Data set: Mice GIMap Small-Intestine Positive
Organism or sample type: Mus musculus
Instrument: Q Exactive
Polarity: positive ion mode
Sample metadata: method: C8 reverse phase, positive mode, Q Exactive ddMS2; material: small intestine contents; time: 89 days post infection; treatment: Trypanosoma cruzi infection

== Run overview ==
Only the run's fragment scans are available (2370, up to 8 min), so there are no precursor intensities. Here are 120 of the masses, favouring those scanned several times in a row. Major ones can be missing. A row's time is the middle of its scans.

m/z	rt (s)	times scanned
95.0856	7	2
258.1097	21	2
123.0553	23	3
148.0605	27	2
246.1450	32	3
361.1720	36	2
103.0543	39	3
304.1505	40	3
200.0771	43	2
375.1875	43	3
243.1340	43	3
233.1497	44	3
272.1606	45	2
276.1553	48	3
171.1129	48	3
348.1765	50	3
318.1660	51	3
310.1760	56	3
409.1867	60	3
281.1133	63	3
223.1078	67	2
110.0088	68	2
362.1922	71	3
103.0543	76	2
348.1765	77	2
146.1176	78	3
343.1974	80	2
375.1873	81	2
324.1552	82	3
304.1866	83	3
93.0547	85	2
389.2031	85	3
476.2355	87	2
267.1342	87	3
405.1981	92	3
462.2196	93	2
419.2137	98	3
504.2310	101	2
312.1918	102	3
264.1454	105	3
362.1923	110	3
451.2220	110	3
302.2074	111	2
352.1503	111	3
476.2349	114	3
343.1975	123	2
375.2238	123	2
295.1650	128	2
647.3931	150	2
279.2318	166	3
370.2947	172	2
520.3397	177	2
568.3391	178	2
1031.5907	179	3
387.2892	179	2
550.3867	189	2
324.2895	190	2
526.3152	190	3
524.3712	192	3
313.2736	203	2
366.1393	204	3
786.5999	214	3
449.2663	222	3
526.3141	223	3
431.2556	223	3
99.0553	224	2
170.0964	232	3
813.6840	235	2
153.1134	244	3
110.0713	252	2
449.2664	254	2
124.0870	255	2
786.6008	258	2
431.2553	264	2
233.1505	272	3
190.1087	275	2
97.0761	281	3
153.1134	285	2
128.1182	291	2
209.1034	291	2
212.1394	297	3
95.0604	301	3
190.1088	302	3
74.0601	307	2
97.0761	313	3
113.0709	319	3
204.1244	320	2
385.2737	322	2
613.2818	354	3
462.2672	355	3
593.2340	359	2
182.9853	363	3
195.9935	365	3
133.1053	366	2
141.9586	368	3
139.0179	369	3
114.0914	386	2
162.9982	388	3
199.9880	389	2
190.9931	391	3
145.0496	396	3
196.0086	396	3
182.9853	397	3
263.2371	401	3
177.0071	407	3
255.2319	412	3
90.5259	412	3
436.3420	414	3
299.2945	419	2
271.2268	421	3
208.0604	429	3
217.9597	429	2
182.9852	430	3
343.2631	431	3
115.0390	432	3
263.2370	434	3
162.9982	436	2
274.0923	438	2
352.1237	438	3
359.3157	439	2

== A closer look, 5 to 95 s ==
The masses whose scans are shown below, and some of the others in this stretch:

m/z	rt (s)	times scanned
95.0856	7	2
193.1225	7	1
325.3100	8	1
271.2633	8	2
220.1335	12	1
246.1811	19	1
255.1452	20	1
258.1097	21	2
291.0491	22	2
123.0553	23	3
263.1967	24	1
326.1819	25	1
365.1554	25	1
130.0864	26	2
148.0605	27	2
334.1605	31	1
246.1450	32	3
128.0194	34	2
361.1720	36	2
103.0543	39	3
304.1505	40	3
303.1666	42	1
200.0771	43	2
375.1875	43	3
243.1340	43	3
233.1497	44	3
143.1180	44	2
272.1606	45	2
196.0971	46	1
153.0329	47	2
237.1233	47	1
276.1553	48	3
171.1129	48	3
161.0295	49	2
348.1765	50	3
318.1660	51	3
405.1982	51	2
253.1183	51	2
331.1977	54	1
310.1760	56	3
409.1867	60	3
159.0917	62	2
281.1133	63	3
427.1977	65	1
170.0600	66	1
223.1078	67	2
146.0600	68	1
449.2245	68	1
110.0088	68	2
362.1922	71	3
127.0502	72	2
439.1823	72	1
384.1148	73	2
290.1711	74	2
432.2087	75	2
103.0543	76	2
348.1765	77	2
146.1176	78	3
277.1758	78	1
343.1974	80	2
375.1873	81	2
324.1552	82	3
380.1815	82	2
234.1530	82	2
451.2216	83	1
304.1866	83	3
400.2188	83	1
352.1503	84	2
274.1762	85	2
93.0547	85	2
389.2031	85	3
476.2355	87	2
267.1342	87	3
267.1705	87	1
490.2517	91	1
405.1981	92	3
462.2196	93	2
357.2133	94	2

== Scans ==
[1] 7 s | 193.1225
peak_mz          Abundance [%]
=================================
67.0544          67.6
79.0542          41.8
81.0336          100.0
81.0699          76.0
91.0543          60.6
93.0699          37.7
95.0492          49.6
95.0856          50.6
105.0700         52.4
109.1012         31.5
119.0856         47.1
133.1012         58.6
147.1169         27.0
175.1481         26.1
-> Level 4: C12H17O2+.

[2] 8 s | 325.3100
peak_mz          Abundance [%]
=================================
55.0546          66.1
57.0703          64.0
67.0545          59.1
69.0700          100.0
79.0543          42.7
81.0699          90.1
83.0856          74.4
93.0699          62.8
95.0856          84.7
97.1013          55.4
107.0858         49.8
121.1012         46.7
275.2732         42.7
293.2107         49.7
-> C21H41O2+ fits the precursor's mass; [M+H]+ of C21H40O2. Structure not assigned.

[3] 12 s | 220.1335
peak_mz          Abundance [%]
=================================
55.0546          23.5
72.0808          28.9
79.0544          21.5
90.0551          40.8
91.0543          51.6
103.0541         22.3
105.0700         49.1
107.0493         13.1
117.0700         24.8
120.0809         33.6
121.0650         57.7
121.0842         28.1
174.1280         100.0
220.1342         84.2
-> Likely formula C13H17NO2 ([M+H]+, ion C13H18NO2+).
Possible structures for C13H17NO2 [M+H]+ (probability): alminoprofen, C=C(C)CNc1ccc(C(C)C(=O)O)cc1 0.14; CC(C)C(NC=Cc1ccccc1)C(=O)O (in silico) 0.10; C=C(C)CNC(Cc1ccccc1)C(=O)O (in silico) 0.05; not listed 0.71

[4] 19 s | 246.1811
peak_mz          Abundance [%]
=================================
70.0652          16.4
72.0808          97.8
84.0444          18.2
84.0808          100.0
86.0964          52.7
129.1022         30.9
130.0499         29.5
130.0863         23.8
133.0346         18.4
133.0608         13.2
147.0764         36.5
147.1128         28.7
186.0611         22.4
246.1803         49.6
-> Likely formula C11H23N3O3 ([M+H]+, ion C11H24N3O3+). Class: Carboxylic acids and derivatives.
Possible structures for C11H23N3O3 [M+H]+ (probability): Valyllysine, CC(C)C(N)C(=O)NC(CCCCN)C(=O)O 0.39; Lysylvaline, CC(C)C(NC(=O)C(N)CCCCN)C(=O)O 0.05; not listed 0.56

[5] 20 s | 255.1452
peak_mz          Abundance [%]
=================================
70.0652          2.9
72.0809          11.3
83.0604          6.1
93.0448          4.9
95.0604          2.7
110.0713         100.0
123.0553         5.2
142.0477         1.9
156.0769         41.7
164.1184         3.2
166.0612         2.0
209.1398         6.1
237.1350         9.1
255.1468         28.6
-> Likely formula C11H18N4O3 ([M+H]+, ion C11H19N4O3+). Class: Carboxylic acids and derivatives.

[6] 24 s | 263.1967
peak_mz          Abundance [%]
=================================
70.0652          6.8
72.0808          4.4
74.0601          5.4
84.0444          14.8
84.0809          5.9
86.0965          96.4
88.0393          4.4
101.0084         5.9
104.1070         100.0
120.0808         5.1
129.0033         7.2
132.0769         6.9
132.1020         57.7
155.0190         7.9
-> Ion formula C12H27N2O4+; adduct and structure open.

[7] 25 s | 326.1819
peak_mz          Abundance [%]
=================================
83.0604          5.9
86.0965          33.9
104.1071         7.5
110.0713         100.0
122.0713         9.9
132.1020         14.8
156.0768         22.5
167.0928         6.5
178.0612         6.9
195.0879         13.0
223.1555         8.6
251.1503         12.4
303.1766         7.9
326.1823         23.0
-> Likely formula C14H23N5O4 ([M+H]+, ion C14H24N5O4+).

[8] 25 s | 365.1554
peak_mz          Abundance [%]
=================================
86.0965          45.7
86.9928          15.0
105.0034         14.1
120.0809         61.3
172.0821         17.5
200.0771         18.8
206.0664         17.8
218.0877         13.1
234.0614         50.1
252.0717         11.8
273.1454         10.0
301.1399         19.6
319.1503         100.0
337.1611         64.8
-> Formula only (level 4): C14H24N2O9, [M+H]+.

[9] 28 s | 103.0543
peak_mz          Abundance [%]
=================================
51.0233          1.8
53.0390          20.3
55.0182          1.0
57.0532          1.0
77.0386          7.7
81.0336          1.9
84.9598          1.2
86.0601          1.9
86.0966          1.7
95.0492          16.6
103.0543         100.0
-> Ion formula C8H7+; adduct and structure open.

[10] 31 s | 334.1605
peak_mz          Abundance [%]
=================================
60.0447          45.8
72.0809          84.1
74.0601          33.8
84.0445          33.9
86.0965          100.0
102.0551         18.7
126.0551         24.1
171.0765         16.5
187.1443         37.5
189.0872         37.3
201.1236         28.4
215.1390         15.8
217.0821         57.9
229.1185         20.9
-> Likely formula C13H23N3O7 ([M+H]+, ion C13H24N3O7+).
Possible structures for C13H23N3O7 [M+H]+ (probability): Ser-Glu-Val, CC(C)C(NC(=O)C(CCC(=O)O)NC(=O)C(N)CO)C(=O)O 0.11; Glu-Val-Ser, CC(C)C(NC(=O)C(N)CCC(=O)O)C(=O)NC(CO)C(=O)O 0.03; not listed 0.86

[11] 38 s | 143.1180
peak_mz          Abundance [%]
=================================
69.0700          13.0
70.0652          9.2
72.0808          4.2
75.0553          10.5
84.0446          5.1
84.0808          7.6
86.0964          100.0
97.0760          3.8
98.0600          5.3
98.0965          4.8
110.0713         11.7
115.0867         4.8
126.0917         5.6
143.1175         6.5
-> Ion formula C7H15N2O+; adduct and structure open. Possibly formed in the source.

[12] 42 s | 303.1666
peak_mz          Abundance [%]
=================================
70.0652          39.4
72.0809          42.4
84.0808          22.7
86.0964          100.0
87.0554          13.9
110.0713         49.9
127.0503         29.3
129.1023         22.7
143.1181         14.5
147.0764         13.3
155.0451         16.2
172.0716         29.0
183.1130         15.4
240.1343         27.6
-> Likely formula C12H22N4O5 ([M+H]+, ion C12H23N4O5+).

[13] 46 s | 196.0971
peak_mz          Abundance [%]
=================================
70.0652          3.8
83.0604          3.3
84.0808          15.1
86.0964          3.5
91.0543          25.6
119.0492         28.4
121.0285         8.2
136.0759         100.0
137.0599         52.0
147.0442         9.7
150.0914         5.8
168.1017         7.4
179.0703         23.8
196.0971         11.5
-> Formula C10H13NO3, ion [M+H]+. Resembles Tyrosine methyl ester (COC(=O)C(N)Cc1ccc(O)cc1) but not peak for peak; possibly an isomer.

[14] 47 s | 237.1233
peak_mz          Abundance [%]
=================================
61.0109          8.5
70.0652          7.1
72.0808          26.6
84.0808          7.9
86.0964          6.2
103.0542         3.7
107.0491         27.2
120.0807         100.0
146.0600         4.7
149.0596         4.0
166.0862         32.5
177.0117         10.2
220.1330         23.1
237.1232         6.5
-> Likely formula C12H16N2O3 ([M+H]+, ion C12H17N2O3+).

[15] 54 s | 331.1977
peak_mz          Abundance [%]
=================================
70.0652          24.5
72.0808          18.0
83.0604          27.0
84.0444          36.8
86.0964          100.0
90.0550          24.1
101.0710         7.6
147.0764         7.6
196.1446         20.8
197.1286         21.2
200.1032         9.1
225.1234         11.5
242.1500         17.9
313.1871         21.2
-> Likely formula C14H26N4O5 ([M+H]+, ion C14H27N4O5+).
Possible structures for C14H26N4O5 [M+H]+ (probability): Leu-Gln-Ala, CC(C)CC(N)C(=O)NC(CCC(N)=O)C(=O)NC(C)C(=O)O 0.16; Ile-Gln-Ala, CCC(C)C(N)C(=O)NC(CCC(N)=O)C(=O)NC(C)C(=O)O 0.06; not listed 0.78

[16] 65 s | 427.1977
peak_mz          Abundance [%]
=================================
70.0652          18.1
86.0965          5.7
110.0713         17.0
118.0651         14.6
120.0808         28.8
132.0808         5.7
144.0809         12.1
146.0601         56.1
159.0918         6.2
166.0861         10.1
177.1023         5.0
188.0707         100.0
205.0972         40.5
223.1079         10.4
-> Ion formula C22H27N4O5+; adduct and structure open. Another ion of the same compound would help confirm this.

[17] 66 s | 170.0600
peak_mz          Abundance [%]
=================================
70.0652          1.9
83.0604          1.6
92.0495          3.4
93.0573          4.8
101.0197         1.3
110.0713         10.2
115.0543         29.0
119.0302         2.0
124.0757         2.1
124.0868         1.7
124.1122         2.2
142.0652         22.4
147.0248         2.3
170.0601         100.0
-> Ion formula C11H8NO+; adduct and structure open.

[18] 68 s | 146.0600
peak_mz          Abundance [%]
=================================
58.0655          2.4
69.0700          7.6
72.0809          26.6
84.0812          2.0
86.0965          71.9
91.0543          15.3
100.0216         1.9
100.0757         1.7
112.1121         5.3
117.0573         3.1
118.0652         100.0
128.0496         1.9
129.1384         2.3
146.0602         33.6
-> Ion formula C9H8NO+; adduct and structure open. Possibly formed in the source.

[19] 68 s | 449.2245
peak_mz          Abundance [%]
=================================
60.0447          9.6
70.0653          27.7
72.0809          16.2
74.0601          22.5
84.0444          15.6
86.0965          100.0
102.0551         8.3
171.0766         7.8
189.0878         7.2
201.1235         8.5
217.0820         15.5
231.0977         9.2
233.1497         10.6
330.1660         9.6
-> Likely formula C18H32N4O9 ([M+H]+, ion C18H33N4O9+).

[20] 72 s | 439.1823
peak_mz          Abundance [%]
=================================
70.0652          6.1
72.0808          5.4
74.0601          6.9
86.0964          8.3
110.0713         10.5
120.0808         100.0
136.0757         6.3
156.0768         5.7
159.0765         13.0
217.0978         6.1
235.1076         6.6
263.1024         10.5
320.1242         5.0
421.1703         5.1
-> Likely formula C19H26N4O8 ([M+H]+, ion C19H27N4O8+).
Possible structures for C19H26N4O8 [M+H]+ (probability): CC(O)C(NC(=O)CNC(=O)C(CC(=O)O)NC(=O)C(N)Cc1ccccc1)C(=O)O (in silico) 0.20; not listed 0.80

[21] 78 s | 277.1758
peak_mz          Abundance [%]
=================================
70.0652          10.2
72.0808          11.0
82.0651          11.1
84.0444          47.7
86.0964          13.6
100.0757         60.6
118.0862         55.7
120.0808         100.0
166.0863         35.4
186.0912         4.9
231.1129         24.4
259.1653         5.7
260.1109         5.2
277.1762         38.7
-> Likely formula C12H24N2O5 ([M+H]+, ion C12H25N2O5+). Class: Carboxylic acids and derivatives.

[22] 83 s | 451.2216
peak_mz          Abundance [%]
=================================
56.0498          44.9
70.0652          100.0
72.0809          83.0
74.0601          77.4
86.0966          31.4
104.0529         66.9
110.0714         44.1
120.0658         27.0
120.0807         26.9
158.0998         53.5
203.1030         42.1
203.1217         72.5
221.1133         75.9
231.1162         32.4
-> Likely formula C18H34N4O7S ([M+H]+, ion C18H35N4O7S+).
Possible structures for C18H34N4O7S [M+H]+ (probability): CSCCC(N)C(=O)NC(C(=O)NC(C(=O)NC(C(=O)O)C(C)O)C(C)O)C(C)C (in silico) 0.21; not listed 0.79

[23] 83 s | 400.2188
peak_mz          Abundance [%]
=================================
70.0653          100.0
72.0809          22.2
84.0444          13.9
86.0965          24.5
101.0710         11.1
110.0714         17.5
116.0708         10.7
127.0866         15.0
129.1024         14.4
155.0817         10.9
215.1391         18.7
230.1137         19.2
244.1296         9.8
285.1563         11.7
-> Likely formula C17H29N5O6 ([M+H]+, ion C17H30N5O6+).

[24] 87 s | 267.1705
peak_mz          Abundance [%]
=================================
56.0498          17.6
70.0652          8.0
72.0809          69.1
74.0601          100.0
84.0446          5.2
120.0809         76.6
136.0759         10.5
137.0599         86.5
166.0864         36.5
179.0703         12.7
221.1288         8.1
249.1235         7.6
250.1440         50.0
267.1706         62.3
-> Ion formula C14H23N2O3+; adduct and structure open.

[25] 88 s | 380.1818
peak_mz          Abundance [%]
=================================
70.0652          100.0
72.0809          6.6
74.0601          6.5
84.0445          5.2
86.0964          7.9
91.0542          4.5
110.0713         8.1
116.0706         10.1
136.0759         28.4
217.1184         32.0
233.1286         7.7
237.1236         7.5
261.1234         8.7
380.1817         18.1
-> Likely formula C18H25N3O6 ([M+H]+, ion C18H26N3O6+).
Possible structures for C18H25N3O6 [M+H]+ (probability): Tyr-Pro-Thr, CC(O)C(NC(=O)C1CCCN1C(=O)C(N)Cc1ccc(O)cc1)C(=O)O 0.49; Thr-Pro-Tyr, CC(O)C(N)C(=O)N1CCCC1C(=O)NC(Cc1ccc(O)cc1)C(=O)O 0.04; not listed 0.47

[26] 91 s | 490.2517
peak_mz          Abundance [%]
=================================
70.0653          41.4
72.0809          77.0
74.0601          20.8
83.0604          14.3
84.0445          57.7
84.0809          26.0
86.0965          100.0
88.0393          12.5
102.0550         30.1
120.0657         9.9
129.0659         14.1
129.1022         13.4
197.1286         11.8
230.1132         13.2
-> Likely formula C20H35N5O9 ([M+H]+, ion C20H36N5O9+).

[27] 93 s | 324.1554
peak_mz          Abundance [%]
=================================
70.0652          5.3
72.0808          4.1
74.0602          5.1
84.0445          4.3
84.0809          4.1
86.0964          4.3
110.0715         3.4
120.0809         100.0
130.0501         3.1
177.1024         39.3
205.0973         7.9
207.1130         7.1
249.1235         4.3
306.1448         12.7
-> Likely formula C15H21N3O5 ([M+H]+, ion C15H22N3O5+).
Possible structures for C15H21N3O5 [M+H]+ (probability): Gly-Phe-Thr, CC(O)C(NC(=O)C(Cc1ccccc1)NC(=O)CN)C(=O)O 0.30; not listed 0.70

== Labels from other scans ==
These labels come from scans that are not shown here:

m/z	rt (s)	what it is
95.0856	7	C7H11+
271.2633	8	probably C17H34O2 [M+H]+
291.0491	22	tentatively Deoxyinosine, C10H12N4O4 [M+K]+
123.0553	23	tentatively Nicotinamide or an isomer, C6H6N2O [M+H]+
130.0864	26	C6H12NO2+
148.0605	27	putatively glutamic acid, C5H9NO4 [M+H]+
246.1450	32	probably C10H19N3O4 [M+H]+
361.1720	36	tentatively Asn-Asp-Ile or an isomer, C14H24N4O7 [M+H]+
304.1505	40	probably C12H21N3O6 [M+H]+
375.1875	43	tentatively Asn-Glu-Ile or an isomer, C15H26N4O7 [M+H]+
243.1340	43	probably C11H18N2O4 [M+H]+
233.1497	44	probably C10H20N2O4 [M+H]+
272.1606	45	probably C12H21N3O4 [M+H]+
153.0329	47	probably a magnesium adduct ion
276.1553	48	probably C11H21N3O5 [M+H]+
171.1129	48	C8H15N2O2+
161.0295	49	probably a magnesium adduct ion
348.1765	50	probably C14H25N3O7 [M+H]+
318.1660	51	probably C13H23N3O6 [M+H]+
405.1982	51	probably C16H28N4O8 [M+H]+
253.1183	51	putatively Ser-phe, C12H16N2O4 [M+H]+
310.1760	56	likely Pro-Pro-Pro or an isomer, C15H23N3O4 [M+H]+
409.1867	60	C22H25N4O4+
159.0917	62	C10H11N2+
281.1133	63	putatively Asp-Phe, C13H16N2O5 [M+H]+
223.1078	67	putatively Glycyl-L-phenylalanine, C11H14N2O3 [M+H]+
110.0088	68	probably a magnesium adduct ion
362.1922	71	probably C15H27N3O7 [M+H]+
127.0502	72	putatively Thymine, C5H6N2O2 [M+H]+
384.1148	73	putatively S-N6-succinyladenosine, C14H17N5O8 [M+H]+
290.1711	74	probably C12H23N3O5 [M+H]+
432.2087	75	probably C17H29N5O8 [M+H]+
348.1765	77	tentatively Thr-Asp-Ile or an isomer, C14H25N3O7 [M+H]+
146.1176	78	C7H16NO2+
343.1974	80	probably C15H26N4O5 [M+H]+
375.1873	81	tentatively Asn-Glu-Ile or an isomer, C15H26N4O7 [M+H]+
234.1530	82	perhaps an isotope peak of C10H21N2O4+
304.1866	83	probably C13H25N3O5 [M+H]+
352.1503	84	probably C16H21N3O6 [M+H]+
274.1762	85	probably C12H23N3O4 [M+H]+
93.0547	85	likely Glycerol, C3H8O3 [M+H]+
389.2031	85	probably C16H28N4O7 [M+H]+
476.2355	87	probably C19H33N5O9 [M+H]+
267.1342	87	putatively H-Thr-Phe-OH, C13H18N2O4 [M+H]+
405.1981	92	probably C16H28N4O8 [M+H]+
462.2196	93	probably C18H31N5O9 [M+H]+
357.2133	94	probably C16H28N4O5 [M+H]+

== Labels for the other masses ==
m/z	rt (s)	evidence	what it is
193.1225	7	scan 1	C12H17O2+
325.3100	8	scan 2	probably C21H40O2 [M+H]+
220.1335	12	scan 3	probably C13H17NO2 [M+H]+
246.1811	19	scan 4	probably C11H23N3O3 [M+H]+
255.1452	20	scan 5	probably C11H18N4O3 [M+H]+
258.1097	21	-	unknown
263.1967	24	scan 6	C12H27N2O4+
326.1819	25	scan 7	probably C14H23N5O4 [M+H]+
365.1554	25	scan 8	probably C14H24N2O9 [M+H]+
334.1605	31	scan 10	probably C13H23N3O7 [M+H]+
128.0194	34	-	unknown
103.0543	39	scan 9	C8H7+
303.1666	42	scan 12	probably C12H22N4O5 [M+H]+
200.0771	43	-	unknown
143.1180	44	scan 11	C7H15N2O+
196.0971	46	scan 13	tentatively Tyrosine methyl ester or an isomer, C10H13NO3 [M+H]+
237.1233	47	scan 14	probably C12H16N2O3 [M+H]+
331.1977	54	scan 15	probably C14H26N4O5 [M+H]+
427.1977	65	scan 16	probably C22H27N4O5+
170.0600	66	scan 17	C11H8NO+
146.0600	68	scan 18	C9H8NO+
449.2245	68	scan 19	probably C18H32N4O9 [M+H]+
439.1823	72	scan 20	probably C19H26N4O8 [M+H]+
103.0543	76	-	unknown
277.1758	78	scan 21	probably C12H24N2O5 [M+H]+
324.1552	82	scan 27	probably C15H21N3O5 [M+H]+
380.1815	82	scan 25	probably C18H25N3O6 [M+H]+
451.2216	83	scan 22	probably C18H34N4O7S [M+H]+
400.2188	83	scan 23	probably C17H29N5O6 [M+H]+
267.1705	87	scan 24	C14H23N2O3+
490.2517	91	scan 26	probably C20H35N5O9 [M+H]+